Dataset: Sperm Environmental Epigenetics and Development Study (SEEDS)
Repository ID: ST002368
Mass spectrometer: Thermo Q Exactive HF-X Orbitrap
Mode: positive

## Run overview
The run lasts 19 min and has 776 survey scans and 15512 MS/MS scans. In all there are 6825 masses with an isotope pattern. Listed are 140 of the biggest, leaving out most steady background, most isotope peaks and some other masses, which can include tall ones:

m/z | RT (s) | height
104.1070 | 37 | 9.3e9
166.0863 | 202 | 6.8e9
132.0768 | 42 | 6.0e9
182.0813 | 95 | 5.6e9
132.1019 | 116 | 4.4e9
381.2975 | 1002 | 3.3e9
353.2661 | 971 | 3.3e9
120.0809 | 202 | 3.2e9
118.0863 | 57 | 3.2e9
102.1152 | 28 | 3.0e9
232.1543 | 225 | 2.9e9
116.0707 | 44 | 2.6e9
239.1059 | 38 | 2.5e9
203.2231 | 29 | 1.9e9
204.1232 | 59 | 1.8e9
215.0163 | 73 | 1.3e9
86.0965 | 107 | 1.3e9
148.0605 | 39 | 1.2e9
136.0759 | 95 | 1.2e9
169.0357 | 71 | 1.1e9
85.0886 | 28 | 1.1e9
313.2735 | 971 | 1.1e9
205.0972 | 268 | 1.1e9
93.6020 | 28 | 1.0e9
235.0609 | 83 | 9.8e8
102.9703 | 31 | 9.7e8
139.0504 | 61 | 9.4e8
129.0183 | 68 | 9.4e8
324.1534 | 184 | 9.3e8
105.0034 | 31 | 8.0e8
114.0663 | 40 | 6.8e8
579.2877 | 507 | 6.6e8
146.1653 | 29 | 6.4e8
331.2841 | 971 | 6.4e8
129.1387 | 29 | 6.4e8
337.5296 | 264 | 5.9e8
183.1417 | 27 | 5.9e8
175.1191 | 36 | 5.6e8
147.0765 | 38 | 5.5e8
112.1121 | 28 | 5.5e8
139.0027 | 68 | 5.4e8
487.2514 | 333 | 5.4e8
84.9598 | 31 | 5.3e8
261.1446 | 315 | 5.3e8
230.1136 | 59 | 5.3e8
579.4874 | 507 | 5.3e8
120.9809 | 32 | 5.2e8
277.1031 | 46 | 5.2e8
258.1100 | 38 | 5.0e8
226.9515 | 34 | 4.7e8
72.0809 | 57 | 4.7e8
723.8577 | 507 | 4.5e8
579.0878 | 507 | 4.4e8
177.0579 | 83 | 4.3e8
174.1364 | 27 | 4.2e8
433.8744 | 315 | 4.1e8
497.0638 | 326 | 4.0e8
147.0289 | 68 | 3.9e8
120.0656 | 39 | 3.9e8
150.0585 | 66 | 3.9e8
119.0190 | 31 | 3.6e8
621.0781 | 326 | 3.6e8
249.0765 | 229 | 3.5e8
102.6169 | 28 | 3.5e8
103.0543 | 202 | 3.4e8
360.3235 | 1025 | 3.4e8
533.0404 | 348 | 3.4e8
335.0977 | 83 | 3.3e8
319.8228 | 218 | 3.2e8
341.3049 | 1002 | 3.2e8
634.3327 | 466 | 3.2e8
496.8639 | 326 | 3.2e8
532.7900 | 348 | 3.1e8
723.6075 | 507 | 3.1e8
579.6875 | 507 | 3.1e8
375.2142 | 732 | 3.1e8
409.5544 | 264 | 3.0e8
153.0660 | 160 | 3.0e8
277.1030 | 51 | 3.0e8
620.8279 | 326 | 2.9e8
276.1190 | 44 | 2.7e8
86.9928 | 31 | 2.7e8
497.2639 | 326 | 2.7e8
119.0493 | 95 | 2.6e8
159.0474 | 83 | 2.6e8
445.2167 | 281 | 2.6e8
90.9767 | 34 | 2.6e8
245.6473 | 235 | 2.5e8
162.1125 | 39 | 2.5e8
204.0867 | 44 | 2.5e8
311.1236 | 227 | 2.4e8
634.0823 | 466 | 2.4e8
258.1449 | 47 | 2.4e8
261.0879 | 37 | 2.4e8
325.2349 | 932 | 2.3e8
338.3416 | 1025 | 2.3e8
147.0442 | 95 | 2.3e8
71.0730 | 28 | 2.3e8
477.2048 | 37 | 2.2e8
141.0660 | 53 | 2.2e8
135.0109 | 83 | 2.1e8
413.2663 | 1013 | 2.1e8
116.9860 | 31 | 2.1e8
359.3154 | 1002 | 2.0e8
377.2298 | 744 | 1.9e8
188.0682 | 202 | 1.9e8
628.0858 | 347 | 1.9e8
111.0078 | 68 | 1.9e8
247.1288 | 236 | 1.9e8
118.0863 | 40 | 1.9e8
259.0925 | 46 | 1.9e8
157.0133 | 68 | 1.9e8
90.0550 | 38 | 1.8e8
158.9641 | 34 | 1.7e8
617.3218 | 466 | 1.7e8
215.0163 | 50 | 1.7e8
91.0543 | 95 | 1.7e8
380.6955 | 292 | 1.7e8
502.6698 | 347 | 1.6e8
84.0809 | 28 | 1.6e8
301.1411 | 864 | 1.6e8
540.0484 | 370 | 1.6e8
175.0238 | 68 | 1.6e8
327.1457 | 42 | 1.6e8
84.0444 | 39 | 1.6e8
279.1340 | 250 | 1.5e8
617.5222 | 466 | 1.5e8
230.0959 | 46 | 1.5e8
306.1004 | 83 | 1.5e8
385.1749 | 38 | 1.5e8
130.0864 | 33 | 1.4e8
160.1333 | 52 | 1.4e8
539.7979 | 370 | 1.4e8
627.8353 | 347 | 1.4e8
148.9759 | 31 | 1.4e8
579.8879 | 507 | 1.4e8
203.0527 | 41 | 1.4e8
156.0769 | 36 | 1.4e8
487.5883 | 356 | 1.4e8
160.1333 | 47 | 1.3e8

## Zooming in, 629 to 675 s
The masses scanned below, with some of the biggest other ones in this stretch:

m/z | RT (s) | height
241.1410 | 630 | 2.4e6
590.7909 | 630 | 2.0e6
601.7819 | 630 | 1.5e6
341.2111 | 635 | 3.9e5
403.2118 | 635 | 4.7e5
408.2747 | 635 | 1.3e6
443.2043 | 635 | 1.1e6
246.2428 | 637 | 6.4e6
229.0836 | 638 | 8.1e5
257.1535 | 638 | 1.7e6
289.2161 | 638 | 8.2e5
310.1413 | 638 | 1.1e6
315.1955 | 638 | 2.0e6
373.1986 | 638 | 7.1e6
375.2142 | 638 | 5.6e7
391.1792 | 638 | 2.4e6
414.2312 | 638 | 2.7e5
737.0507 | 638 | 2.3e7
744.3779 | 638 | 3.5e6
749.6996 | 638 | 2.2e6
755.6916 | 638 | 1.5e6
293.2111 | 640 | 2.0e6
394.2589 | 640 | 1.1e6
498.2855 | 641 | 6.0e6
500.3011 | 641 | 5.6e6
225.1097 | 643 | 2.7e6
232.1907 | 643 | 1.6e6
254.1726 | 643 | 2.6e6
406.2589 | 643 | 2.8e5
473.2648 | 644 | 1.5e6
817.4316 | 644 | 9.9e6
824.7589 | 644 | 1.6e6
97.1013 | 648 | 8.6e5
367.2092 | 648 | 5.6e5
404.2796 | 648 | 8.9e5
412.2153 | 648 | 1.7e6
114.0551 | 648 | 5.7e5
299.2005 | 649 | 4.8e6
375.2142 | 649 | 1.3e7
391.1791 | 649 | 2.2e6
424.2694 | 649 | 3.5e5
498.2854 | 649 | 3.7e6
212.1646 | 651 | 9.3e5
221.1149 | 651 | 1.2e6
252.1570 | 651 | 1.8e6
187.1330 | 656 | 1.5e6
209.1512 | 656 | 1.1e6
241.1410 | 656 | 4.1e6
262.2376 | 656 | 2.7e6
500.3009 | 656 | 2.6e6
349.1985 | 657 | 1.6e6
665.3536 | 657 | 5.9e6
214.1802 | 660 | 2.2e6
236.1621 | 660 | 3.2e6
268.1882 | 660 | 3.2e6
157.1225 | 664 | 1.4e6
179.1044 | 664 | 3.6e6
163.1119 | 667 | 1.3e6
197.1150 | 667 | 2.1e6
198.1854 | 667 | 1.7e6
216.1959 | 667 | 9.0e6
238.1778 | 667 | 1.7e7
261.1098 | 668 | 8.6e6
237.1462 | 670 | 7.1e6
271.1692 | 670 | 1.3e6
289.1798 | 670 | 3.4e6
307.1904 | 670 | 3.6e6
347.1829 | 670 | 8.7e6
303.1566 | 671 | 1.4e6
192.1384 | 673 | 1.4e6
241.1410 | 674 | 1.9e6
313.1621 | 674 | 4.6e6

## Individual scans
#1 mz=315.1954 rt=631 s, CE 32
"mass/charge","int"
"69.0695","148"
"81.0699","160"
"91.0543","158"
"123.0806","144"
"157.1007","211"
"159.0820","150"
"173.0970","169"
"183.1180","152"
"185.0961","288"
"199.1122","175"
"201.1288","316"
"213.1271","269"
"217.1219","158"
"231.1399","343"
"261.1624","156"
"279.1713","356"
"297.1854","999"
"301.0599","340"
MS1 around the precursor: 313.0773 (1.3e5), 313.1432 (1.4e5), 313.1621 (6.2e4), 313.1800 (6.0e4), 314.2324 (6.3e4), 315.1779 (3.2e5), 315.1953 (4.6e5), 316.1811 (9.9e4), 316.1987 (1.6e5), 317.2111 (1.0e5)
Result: Ion formula C20H27O3+; adduct and structure open.
Assigned peaks: m/z 69.0695 C5H9+ | m/z 81.0699 C6H9+ | m/z 91.0543 C7H7+ | m/z 123.0806 C8H11O+ (C12H16O2 lost) | m/z 157.1007 C12H13+ (C8H14O3 lost) | m/z 173.0970 C12H13O+ (C8H14O2 lost) | m/z 183.1180 C14H15+ (C6H12O3 lost) | m/z 185.0961 C13H13O+ (C7H14O2 lost) | m/z 199.1122 C14H15O+ (C6H12O2 lost) | m/z 213.1271 C15H17O+ (C5H10O2 lost) | m/z 217.1219 C14H17O2+ (C6H10O lost) | m/z 297.1854 C20H25O2+ (H2O lost)
Possible structures for C20H28O4 [M+H-H2O]+ (probability): PGB3 (LMFA03010141), CCC=CCC(O)C=CC1=C(CC=CCCCC(=O)O)C(=O)CC1, p=15% | something else, p=85%

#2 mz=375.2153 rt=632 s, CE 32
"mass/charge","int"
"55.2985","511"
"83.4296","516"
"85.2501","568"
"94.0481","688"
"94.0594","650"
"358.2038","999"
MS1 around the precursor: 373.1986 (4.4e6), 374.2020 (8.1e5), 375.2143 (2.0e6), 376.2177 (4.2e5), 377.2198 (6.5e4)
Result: Tentative composition C20H32NaO5+. This scan alone may not settle the call. Some main peaks are unassigned, so the spectrum may be mixed.

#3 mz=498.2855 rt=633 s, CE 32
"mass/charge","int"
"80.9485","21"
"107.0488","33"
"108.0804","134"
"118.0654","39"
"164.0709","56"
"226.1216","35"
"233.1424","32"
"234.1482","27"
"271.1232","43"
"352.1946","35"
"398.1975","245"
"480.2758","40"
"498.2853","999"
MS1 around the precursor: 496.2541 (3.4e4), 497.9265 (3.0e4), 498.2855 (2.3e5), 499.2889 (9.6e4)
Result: Ion formula C29H40NO6+; adduct and structure open.
Assigned peaks: m/z 107.0488 C7H7O+ | m/z 108.0804 C7H10N+ | m/z 118.0654 C8H8N+ | m/z 164.0709 C9H10NO2+ | m/z 234.1482 C14H20NO2+ | m/z 398.1975 C23H28NO5+ (C6H12O lost) | m/z 480.2758 C29H38NO5+ (H2O lost) | m/z 498.2853 C29H40NO6+ (precursor)

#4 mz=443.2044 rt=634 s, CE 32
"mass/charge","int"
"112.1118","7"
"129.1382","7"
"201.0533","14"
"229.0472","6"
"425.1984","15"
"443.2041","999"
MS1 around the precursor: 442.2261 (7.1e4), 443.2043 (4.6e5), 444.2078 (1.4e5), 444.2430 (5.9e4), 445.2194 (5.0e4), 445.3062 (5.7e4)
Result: Tentative composition C23H32NaO7+.

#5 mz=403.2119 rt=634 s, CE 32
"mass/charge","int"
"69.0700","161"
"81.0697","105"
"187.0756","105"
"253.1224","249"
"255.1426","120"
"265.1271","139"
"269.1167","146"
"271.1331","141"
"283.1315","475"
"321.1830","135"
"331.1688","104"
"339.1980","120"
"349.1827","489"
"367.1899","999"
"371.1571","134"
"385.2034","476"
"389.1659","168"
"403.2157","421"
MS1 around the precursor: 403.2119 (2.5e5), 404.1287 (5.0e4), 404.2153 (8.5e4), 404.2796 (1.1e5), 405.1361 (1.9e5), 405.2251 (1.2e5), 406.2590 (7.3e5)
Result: Tentative composition C23H31O6+. This ion alone may not settle the call.

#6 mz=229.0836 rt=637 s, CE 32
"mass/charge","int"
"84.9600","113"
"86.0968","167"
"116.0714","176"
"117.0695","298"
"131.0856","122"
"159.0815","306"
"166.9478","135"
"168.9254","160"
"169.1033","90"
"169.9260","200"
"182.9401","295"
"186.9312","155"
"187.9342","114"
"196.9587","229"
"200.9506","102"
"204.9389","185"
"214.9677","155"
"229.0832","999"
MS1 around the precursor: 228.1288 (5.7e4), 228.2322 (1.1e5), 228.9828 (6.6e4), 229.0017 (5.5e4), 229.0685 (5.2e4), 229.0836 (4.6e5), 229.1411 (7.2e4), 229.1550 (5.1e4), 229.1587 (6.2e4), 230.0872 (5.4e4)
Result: Small ions: 131.0856 C10H11+, 117.0695 C9H9+, 86.0968 C5H12N+.

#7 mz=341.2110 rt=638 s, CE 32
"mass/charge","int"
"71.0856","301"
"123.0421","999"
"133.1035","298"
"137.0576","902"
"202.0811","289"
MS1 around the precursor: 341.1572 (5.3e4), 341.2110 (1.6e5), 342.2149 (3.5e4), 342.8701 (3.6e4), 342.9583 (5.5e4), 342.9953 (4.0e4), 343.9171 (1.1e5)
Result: Ion formula C22H29O3+; adduct and structure open. This ion alone may not settle the call. Some main peaks are unassigned, so the spectrum may be mixed.

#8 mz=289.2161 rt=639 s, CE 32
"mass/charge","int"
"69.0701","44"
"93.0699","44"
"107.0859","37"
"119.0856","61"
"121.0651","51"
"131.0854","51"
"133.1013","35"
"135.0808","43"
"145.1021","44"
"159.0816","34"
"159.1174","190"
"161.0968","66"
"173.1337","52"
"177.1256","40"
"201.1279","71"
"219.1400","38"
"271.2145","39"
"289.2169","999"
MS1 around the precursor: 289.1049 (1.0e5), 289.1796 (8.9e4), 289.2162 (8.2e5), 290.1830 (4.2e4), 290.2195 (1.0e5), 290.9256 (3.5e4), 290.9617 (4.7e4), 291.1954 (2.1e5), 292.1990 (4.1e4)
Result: Ion formula C19H29O2+; adduct and structure open.
Assigned peaks: m/z 69.0701 C5H9+ | m/z 93.0699 C7H9+ (C12H20O2 lost) | m/z 107.0859 C8H11+ (C11H18O2 lost) | m/z 119.0856 C9H11+ (C10H18O2 lost) | m/z 121.0651 C8H9O+ (C11H20O lost) | m/z 131.0854 C10H11+ (C9H18O2 lost) | m/z 133.1013 C10H13+ (C9H16O2 lost) | m/z 135.0808 C9H11O+ (C10H18O lost) | m/z 145.1021 C11H13+ (C8H16O2 lost) | m/z 159.0816 C11H11O+ (C8H18O lost) | m/z 159.1174 C12H15+ (C7H14O2 lost) | m/z 161.0968 C11H13O+ (C8H16O lost) | m/z 201.1279 C14H17O+ (C5H12O lost) | m/z 289.2169 C19H29O2+ (precursor)

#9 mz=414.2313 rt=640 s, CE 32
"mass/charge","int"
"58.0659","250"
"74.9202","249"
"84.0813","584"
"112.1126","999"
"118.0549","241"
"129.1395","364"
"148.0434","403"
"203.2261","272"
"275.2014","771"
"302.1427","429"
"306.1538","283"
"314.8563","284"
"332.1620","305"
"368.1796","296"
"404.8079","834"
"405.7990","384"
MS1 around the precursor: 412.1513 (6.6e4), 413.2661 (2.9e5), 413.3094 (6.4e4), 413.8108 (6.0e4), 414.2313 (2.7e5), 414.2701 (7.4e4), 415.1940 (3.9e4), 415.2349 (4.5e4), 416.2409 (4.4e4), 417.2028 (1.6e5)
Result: Ion formula C21H36NO5S+; adduct and structure open. This scan alone may not settle the call.

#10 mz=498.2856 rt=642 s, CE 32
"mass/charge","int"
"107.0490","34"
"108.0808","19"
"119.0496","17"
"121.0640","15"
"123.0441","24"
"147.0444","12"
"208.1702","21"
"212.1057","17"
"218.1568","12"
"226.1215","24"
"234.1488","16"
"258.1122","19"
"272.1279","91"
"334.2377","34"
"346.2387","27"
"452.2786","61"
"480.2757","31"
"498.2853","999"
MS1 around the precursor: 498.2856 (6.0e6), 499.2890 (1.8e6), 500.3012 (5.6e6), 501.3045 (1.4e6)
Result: Ion formula C29H40NO6+; adduct and structure open.
Assigned peaks: m/z 107.0490 C7H7O+ | m/z 108.0808 C7H10N+ | m/z 119.0496 C8H7O+ | m/z 121.0640 C8H9O+ | m/z 123.0441 C7H7O2+ | m/z 147.0444 C9H7O2+ | m/z 208.1702 C13H22NO+ | m/z 234.1488 C14H20NO2+ | m/z 258.1122 C15H16NO3+ | m/z 272.1279 C16H18NO3+ | m/z 334.2377 C20H32NO3+ (C9H8O3 lost) | m/z 346.2387 C21H32NO3+ (C8H8O3 lost) | m/z 452.2786 C28H38NO4+ (CH2O2 lost) | m/z 480.2757 C29H38NO5+ (H2O lost) | m/z 498.2853 C29H40NO6+ (precursor)

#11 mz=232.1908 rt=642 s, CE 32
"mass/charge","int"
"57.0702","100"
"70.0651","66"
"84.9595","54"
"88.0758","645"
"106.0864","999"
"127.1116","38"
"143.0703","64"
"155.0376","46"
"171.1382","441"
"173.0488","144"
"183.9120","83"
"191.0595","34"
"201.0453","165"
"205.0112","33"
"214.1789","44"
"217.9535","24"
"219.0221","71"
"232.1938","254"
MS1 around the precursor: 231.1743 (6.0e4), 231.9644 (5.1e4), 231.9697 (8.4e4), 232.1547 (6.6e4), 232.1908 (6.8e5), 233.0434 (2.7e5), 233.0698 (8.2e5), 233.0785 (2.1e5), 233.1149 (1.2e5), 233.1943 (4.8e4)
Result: Likely N,N-bis(2-hydroxyethyl)octanamide, CCCCCCCC(=O)N(CCO)CCO (C12H25NO3, [M+H]+).
Assigned peaks: m/z 57.0702 C4H9+ (C8H17NO3 lost) | m/z 70.0651 C4H8N+ (C8H18O3 lost) | m/z 88.0758 C4H10NO+ (C8H16O2 lost) | m/z 106.0864 C4H12NO2+ (C8H14O lost) | m/z 171.1382 C10H19O2+ (C2H7NO lost)
Possible structures for C12H25NO3 [M+H]+ (probability): N,N-bis(2-hydroxyethyl)octanamide, CCCCCCCC(=O)N(CCO)CCO, p=75% | something else, p=25%

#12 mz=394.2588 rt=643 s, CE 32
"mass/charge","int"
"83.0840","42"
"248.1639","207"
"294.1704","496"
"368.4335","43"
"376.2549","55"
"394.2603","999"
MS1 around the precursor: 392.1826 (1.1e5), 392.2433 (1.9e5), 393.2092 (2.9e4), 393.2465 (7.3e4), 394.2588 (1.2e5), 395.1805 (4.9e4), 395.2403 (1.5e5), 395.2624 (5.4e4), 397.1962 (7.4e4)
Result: Ion formula C22H36NO5+; adduct and structure open.
Assigned peaks: m/z 248.1639 C15H22NO2+ (C7H14O3 lost) | m/z 294.1704 C16H24NO4+ (C6H12O lost) | m/z 394.2603 C22H36NO5+ (precursor)

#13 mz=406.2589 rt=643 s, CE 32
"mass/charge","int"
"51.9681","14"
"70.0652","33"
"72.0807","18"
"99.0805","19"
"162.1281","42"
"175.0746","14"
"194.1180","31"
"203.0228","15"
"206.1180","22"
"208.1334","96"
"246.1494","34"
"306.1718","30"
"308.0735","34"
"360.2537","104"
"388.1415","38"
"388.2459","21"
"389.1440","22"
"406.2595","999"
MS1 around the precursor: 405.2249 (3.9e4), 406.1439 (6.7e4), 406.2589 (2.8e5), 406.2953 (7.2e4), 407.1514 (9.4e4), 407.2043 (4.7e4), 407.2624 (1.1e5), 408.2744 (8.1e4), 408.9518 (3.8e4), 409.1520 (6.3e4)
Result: Ion formula C23H36NO5+; adduct and structure open.
Assigned peaks: m/z 70.0652 C4H8N+ | m/z 72.0807 C4H10N+ | m/z 99.0805 C6H11O+ | m/z 162.1281 C11H16N+ | m/z 175.0746 C11H11O2+ | m/z 194.1180 C11H16NO2+ | m/z 206.1180 C12H16NO2+ | m/z 208.1334 C12H18NO2+ (C11H18O3 lost) | m/z 246.1494 C15H20NO2+ (C8H16O3 lost) | m/z 360.2537 C22H34NO3+ (CH2O2 lost) | m/z 406.2595 C23H36NO5+ (precursor)

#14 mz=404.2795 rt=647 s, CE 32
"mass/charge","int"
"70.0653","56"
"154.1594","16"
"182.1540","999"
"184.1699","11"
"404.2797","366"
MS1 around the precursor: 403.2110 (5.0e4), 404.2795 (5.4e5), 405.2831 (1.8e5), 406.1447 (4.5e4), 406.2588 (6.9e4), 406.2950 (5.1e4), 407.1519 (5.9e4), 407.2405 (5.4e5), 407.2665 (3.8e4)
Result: Tentative composition C24H38NO4+.
Assigned peaks: m/z 70.0653 C4H8N+ | m/z 182.1540 C11H20NO+ | m/z 404.2797 C24H38NO4+ (precursor)

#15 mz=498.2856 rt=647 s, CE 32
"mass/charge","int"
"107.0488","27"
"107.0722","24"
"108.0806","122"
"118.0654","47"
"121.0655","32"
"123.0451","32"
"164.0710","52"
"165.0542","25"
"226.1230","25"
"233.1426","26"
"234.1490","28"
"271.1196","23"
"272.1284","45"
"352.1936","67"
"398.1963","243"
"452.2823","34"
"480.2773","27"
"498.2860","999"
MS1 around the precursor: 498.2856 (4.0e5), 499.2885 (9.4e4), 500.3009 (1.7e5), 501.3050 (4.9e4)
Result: Ion formula C29H40NO6+; adduct and structure open. Likely class: Carboxylic acids and derivatives.
Assigned peaks: m/z 107.0488 C7H7O+ | m/z 108.0806 C7H10N+ | m/z 118.0654 C8H8N+ | m/z 121.0655 C8H9O+ | m/z 123.0451 C7H7O2+ | m/z 164.0710 C9H10NO2+ | m/z 165.0542 C9H9O3+ | m/z 226.1230 C15H16NO+ | m/z 234.1490 C14H20NO2+ | m/z 272.1284 C16H18NO3+ | m/z 398.1963 C23H28NO5+ (C6H12O lost) | m/z 498.2860 C29H40NO6+ (precursor)

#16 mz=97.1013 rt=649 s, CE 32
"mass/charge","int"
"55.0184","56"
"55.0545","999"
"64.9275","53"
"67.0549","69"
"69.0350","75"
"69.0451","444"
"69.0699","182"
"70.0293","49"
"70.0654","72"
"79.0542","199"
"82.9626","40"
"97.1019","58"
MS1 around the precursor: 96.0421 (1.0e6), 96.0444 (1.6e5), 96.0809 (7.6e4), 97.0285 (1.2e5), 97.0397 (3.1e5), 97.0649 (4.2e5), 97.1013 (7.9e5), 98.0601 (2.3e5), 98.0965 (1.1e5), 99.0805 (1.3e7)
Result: Ion formula C7H13+; adduct and structure open.
Assigned peaks: m/z 55.0545 C4H7+ (C3H6 lost) | m/z 67.0549 C5H7+ (C2H6 lost) | m/z 69.0699 C5H9+ (C2H4 lost) | m/z 97.1019 C7H13+ (precursor)

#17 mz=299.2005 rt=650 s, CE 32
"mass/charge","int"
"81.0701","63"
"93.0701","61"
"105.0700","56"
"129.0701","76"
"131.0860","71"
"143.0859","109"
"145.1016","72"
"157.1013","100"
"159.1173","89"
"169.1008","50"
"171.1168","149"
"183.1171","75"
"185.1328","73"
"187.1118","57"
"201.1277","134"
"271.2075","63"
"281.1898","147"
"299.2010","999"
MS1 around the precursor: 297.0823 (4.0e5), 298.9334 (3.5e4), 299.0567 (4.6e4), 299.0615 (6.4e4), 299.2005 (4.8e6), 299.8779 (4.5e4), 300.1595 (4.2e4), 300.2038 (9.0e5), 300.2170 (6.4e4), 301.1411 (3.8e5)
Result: Ion formula C20H27O2+; adduct and structure open.
Assigned peaks: m/z 81.0701 C6H9+ | m/z 93.0701 C7H9+ | m/z 105.0700 C8H9+ (C12H18O2 lost) | m/z 129.0701 C10H9+ (C10H18O2 lost) | m/z 131.0860 C10H11+ (C10H16O2 lost) | m/z 143.0859 C11H11+ (C9H16O2 lost) | m/z 145.1016 C11H13+ (C9H14O2 lost) | m/z 157.1013 C12H13+ (C8H14O2 lost) | m/z 159.1173 C12H15+ (C8H12O2 lost) | m/z 169.1008 C13H13+ (C7H14O2 lost) | m/z 171.1168 C13H15+ (C7H12O2 lost) | m/z 183.1171 C14H15+ (C6H12O2 lost) | m/z 185.1328 C14H17+ (C6H10O2 lost) | m/z 187.1118 C13H15O+ (C7H12O lost) | m/z 201.1277 C14H17O+ (C6H10O lost) | m/z 281.1898 C20H25O+ (H2O lost) | m/z 299.2010 C20H27O2+ (precursor)

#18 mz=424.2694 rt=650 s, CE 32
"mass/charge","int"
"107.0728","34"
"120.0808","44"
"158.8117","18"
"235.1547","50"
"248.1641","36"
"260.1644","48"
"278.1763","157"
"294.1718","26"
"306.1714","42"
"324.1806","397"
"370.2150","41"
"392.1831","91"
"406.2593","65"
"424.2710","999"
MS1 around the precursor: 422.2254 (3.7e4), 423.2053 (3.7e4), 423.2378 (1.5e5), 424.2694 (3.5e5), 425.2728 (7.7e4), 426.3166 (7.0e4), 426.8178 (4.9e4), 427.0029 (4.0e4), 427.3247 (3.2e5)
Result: Tentative composition C23H38NO6+.
Assigned peaks: m/z 120.0808 C8H10N+ | m/z 235.1547 C11H23O5+ (C12H15NO lost) | m/z 248.1641 C15H22NO2+ (C8H16O4 lost) | m/z 260.1644 C16H22NO2+ (C7H16O4 lost) | m/z 278.1763 C16H24NO3+ (C7H14O3 lost) | m/z 324.1806 C17H26NO5+ (C6H12O lost) | m/z 370.2150 C23H30O4+• | m/z 406.2593 C23H36NO5+ (H2O lost) | m/z 424.2710 C23H38NO6+ (precursor)

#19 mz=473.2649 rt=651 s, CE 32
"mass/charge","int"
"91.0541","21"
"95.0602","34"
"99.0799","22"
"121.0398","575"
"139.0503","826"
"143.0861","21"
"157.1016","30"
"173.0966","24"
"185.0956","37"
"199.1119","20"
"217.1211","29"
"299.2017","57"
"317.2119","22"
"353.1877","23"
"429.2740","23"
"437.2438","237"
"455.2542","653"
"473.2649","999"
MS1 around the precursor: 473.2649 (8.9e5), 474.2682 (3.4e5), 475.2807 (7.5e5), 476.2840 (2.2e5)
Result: Ion formula C26H37N2O6+; adduct and structure open.
Assigned peaks: m/z 95.0602 C5H7N2+ | m/z 121.0398 C6H5N2O+ | m/z 139.0503 C6H7N2O2+ | m/z 185.0956 C13H13O+ | m/z 299.2017 C20H27O2+ (C6H10N2O4 lost) | m/z 437.2438 C26H33N2O4+ (2 H2O lost) | m/z 455.2542 C26H35N2O5+ (H2O lost) | m/z 473.2649 C26H37N2O6+ (precursor)

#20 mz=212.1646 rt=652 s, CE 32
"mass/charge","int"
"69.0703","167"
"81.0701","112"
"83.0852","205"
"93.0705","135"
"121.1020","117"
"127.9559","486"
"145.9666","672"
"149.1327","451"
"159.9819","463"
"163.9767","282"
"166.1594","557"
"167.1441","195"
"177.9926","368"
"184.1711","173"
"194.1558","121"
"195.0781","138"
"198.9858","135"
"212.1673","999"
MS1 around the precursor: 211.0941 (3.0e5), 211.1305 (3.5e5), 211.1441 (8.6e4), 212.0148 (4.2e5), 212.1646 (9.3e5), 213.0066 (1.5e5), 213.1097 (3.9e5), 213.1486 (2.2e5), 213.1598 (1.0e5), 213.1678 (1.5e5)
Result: Mass differences fit CH3NO to 167.1441, CH2O2 to 166.1594, C3H9NO2 to 121.1020. Small ions: 166.1594 C11H20N+, 149.1327 C11H17+, 93.0705 C7H9+, 83.0852 C6H11+, 81.0701 C6H9+, 69.0703 C5H9+.

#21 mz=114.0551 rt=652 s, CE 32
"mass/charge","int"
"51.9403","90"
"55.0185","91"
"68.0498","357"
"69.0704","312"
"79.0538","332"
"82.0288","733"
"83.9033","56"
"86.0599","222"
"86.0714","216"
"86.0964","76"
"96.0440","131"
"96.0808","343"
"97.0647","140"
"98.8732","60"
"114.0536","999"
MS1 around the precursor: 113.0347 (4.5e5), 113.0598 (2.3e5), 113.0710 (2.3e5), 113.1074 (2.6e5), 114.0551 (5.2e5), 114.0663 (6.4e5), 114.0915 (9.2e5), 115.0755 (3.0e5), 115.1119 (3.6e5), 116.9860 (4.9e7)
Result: Likely formula C5H7NO2 ([M+H]+, ion C5H8NO2+).
Assigned peaks: m/z 55.0185 C3H3O+ (C2H5NO lost) | m/z 68.0498 C4H6N+ (CH2O2 lost) | m/z 82.0288 C4H4NO+ (CH4O lost) | m/z 86.0599 C4H8NO+ (CO lost) | m/z 96.0440 C5H6NO+ (H2O lost)
Possible structures for C5H7NO2 [M+H]+ (probability): N-Methylsuccinimide, CN1C(=O)CCC1=O, p=12% | something else, p=88%

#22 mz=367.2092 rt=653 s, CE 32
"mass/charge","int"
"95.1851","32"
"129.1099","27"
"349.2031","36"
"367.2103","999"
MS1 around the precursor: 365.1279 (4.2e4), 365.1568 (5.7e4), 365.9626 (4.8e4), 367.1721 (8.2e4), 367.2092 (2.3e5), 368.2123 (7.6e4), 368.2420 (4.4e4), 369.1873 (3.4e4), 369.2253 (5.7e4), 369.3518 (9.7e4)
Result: Tentative composition C18H32NaO6+. This scan alone may not settle the call.

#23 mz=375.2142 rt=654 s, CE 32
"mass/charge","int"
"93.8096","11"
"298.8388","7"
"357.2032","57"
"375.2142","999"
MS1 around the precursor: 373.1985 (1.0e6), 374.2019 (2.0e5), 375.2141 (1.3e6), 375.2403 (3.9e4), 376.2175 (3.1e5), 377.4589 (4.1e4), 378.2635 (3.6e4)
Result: Ion formula C20H32NaO5+; adduct and structure open. This scan alone may not settle the call.
Assigned peaks: m/z 357.2032 C20H30NaO4+ (H2O lost) | m/z 375.2142 C20H32NaO5+ (precursor)
Possible structures for C20H32O5 [M+Na]+ (probability): PGI2, CCCCCC(O)C=CC1C(O)CC2OC(=CCCCC(=O)O)CC21, p=14% | PGD2 (LMFA03010004), CCCCCC(O)C=CC1C(=O)CC(O)C1CC=CCCCC(=O)O, p=9% | something else, p=77%

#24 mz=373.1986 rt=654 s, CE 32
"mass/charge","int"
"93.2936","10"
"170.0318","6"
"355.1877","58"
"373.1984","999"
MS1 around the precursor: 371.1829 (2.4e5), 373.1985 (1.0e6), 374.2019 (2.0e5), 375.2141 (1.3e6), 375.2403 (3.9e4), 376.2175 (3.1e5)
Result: Likely formula C20H30O5 ([M+Na]+, ion C20H30NaO5+). This scan alone may not settle the call.
Assigned peaks: m/z 355.1877 C20H28NaO4+ (H2O lost) | m/z 373.1984 C20H30NaO5+ (precursor)
Possible structures for C20H30O5 [M+Na]+ (probability): C=CC1(C)CC(=O)C2(O)C(C)(O1)C(O)C=C1C(C)(C)CCC(O)C12C, p=15% | CC(C)=CCC1C(=O)C(C(=O)C(C)C)C(=O)C1(O)C(=O)CCC(C)C, p=10% | something else, p=75%

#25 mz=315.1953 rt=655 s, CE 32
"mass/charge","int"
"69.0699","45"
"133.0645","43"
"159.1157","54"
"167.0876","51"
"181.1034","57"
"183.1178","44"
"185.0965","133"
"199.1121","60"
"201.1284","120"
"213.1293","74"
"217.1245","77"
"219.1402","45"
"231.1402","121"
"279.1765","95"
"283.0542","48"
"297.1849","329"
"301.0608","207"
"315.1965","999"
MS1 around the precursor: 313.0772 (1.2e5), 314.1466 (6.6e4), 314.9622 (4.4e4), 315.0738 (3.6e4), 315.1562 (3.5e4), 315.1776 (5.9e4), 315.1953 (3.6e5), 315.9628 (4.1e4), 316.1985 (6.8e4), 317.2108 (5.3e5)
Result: Ion formula C20H27O3+; adduct and structure open.
Assigned peaks: m/z 69.0699 C5H9+ | m/z 133.0645 C9H9O+ (C11H18O2 lost) | m/z 183.1178 C14H15+ (C6H12O3 lost) | m/z 185.0965 C13H13O+ (C7H14O2 lost) | m/z 199.1121 C14H15O+ (C6H12O2 lost) | m/z 201.1284 C14H17O+ (C6H10O2 lost) | m/z 297.1849 C20H25O2+ (H2O lost) | m/z 315.1965 C20H27O3+ (precursor)
Possible structures for C20H28O4 [M+H-H2O]+ (probability): PGB3 (LMFA03010141), CCC=CCC(O)C=CC1=C(CC=CCCCC(=O)O)C(=O)CC1, p=20% | Delta(12)-prostaglandin J3, CCC=CCC(O)CC=C1C(=O)C=CC1CC=CCCCC(=O)O, p=4% | something else, p=76%

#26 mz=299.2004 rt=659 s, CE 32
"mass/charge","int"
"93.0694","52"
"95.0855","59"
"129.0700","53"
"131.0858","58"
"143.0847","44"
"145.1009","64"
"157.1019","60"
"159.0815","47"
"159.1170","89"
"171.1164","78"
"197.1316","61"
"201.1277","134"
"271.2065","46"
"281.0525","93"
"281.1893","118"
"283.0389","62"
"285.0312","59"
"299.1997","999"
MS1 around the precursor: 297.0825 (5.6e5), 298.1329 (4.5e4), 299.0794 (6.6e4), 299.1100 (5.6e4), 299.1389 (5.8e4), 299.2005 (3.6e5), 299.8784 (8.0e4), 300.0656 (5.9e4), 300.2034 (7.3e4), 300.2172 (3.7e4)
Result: Ion formula C20H27O2+; adduct and structure open.
Assigned peaks: m/z 93.0694 C7H9+ | m/z 95.0855 C7H11+ | m/z 129.0700 C10H9+ (C10H18O2 lost) | m/z 131.0858 C10H11+ (C10H16O2 lost) | m/z 143.0847 C11H11+ (C9H16O2 lost) | m/z 145.1009 C11H13+ (C9H14O2 lost) | m/z 157.1019 C12H13+ (C8H14O2 lost) | m/z 159.0815 C11H11O+ (C9H16O lost) | m/z 159.1170 C12H15+ (C8H12O2 lost) | m/z 171.1164 C13H15+ (C7H12O2 lost) | m/z 201.1277 C14H17O+ (C6H10O lost) | m/z 271.2065 C19H27O+ (CO lost) | m/z 281.1893 C20H25O+ (H2O lost) | m/z 299.1997 C20H27O2+ (precursor)
Possible structures for C20H30O4 [M+H-2H2O]+ (probability): Prostaglandin J2, CCCCCC(O)C=CC1C(=O)C=CC1CC=CCCCC(=O)O, p=12% | something else, p=88%

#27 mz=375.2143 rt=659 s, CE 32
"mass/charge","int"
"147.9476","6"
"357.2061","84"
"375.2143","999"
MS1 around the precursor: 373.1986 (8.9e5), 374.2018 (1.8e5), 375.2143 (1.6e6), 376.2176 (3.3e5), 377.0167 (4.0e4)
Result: Ion formula C20H32NaO5+; adduct and structure open. This scan alone may not settle the call.

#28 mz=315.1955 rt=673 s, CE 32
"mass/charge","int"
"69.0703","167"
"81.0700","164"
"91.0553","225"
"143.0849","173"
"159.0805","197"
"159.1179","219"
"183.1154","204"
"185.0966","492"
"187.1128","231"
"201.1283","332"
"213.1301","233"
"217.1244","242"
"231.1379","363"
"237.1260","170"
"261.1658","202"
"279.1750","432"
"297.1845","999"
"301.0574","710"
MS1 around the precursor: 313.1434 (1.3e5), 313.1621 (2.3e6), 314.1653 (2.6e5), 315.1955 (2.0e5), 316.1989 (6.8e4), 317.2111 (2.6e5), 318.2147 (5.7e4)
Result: Mass differences fit H2O to 297.1845, 2 H2O to 279.1750. Small ions: 81.0700 C6H9+, 69.0703 C5H9+.

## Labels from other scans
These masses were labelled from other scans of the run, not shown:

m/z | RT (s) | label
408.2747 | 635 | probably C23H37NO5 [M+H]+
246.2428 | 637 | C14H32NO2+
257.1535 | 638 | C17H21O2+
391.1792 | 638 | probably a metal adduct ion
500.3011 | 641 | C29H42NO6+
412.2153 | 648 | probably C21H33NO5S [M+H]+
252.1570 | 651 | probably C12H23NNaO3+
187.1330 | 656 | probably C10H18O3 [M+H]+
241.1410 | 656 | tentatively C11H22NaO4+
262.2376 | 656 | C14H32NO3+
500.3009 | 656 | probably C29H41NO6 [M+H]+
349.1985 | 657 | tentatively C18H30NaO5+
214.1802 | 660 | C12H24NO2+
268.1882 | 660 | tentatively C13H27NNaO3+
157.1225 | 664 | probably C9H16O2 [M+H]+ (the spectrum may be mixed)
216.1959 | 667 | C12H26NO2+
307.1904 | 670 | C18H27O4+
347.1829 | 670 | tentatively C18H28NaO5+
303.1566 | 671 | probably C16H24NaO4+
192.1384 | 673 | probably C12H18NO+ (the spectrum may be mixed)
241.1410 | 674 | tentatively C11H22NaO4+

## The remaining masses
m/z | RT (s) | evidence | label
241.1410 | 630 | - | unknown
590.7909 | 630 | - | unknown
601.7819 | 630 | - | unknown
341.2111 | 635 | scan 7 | probably C22H29O3+ (the spectrum may be mixed)
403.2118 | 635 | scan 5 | tentatively C23H31O6+
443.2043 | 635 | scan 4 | tentatively C23H32NaO7+
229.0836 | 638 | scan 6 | unknown
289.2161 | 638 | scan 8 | C19H29O2+
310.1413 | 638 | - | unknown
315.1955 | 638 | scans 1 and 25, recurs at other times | C20H27O3+ (perhaps background, or a peak's tail)
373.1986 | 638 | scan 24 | probably C20H30O5 [M+Na]+
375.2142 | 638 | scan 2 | tentatively C20H32NaO5+ (the spectrum may be mixed)
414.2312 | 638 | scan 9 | probably C21H36NO5S+
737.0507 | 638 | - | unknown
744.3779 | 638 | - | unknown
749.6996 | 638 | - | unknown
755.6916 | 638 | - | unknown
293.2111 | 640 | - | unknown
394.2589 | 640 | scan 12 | C22H36NO5+
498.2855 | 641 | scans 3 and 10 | C29H40NO6+
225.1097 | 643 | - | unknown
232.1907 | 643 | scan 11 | likely N,N-bis(2-hydroxyethyl)octanamide, C12H25NO3 [M+H]+, usually a lab contaminant
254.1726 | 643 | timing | probably [M+Na]+ of the molecule that gives 232.1907 (likely N,N-bis(2-hydroxyethyl)octanamide), usually a lab contaminant
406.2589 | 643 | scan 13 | C23H36NO5+
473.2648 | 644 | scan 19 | C26H37N2O6+
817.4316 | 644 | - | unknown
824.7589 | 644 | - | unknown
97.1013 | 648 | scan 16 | C7H13+
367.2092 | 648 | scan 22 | tentatively C18H32NaO6+
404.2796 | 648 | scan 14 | tentatively C24H38NO4+
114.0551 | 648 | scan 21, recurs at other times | probably C5H7NO2 [M+H]+ (perhaps background, or a peak's tail)
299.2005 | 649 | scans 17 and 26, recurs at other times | C20H27O2+ (perhaps background, or a peak's tail)
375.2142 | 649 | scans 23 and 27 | probably C20H32NaO5+
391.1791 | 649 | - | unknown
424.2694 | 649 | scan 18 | tentatively C23H38NO6+
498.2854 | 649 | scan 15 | C29H40NO6+
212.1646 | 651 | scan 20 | unknown
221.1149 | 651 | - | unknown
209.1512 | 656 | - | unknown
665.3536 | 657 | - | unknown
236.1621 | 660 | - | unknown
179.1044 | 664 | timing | probably [M+Na]+ of the molecule that gives 157.1225 (C9H16O2)
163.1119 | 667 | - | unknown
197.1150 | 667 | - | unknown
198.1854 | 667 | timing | probably [M+H-H2O]+ of the molecule that gives 216.1959 (C12H25NO2)
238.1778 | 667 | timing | probably [M+Na]+ of the molecule that gives 216.1959 (C12H25NO2)
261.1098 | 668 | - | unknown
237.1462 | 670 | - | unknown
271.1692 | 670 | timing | probably [M+H-2H2O]+ of the molecule that gives 307.1904 (C18H26O4)
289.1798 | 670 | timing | probably [M+H-H2O]+ of the molecule that gives 307.1904 (C18H26O4)
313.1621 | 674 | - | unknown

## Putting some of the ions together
- At 643 s, 2 masses probably come from one molecule, likely N,N-bis(2-hydroxyethyl)octanamide (C12H25NO3), usually a lab contaminant: 232.1907 [M+H]+ and 254.1726 [M+Na]+.
- At 664 s, 2 masses probably come from one molecule, C9H16O2: 157.1225 [M+H]+ and 179.1044 [M+Na]+.
- At 667 s, 3 masses probably come from one molecule, C12H25NO2: 216.1959 [M+H]+, 238.1778 [M+Na]+ and 198.1854 [M+H-H2O]+.
- At 670 s, 3 masses probably come from one molecule, C18H26O4: 307.1904 [M+H]+, 289.1798 [M+H-H2O]+ and 271.1692 [M+H-2H2O]+.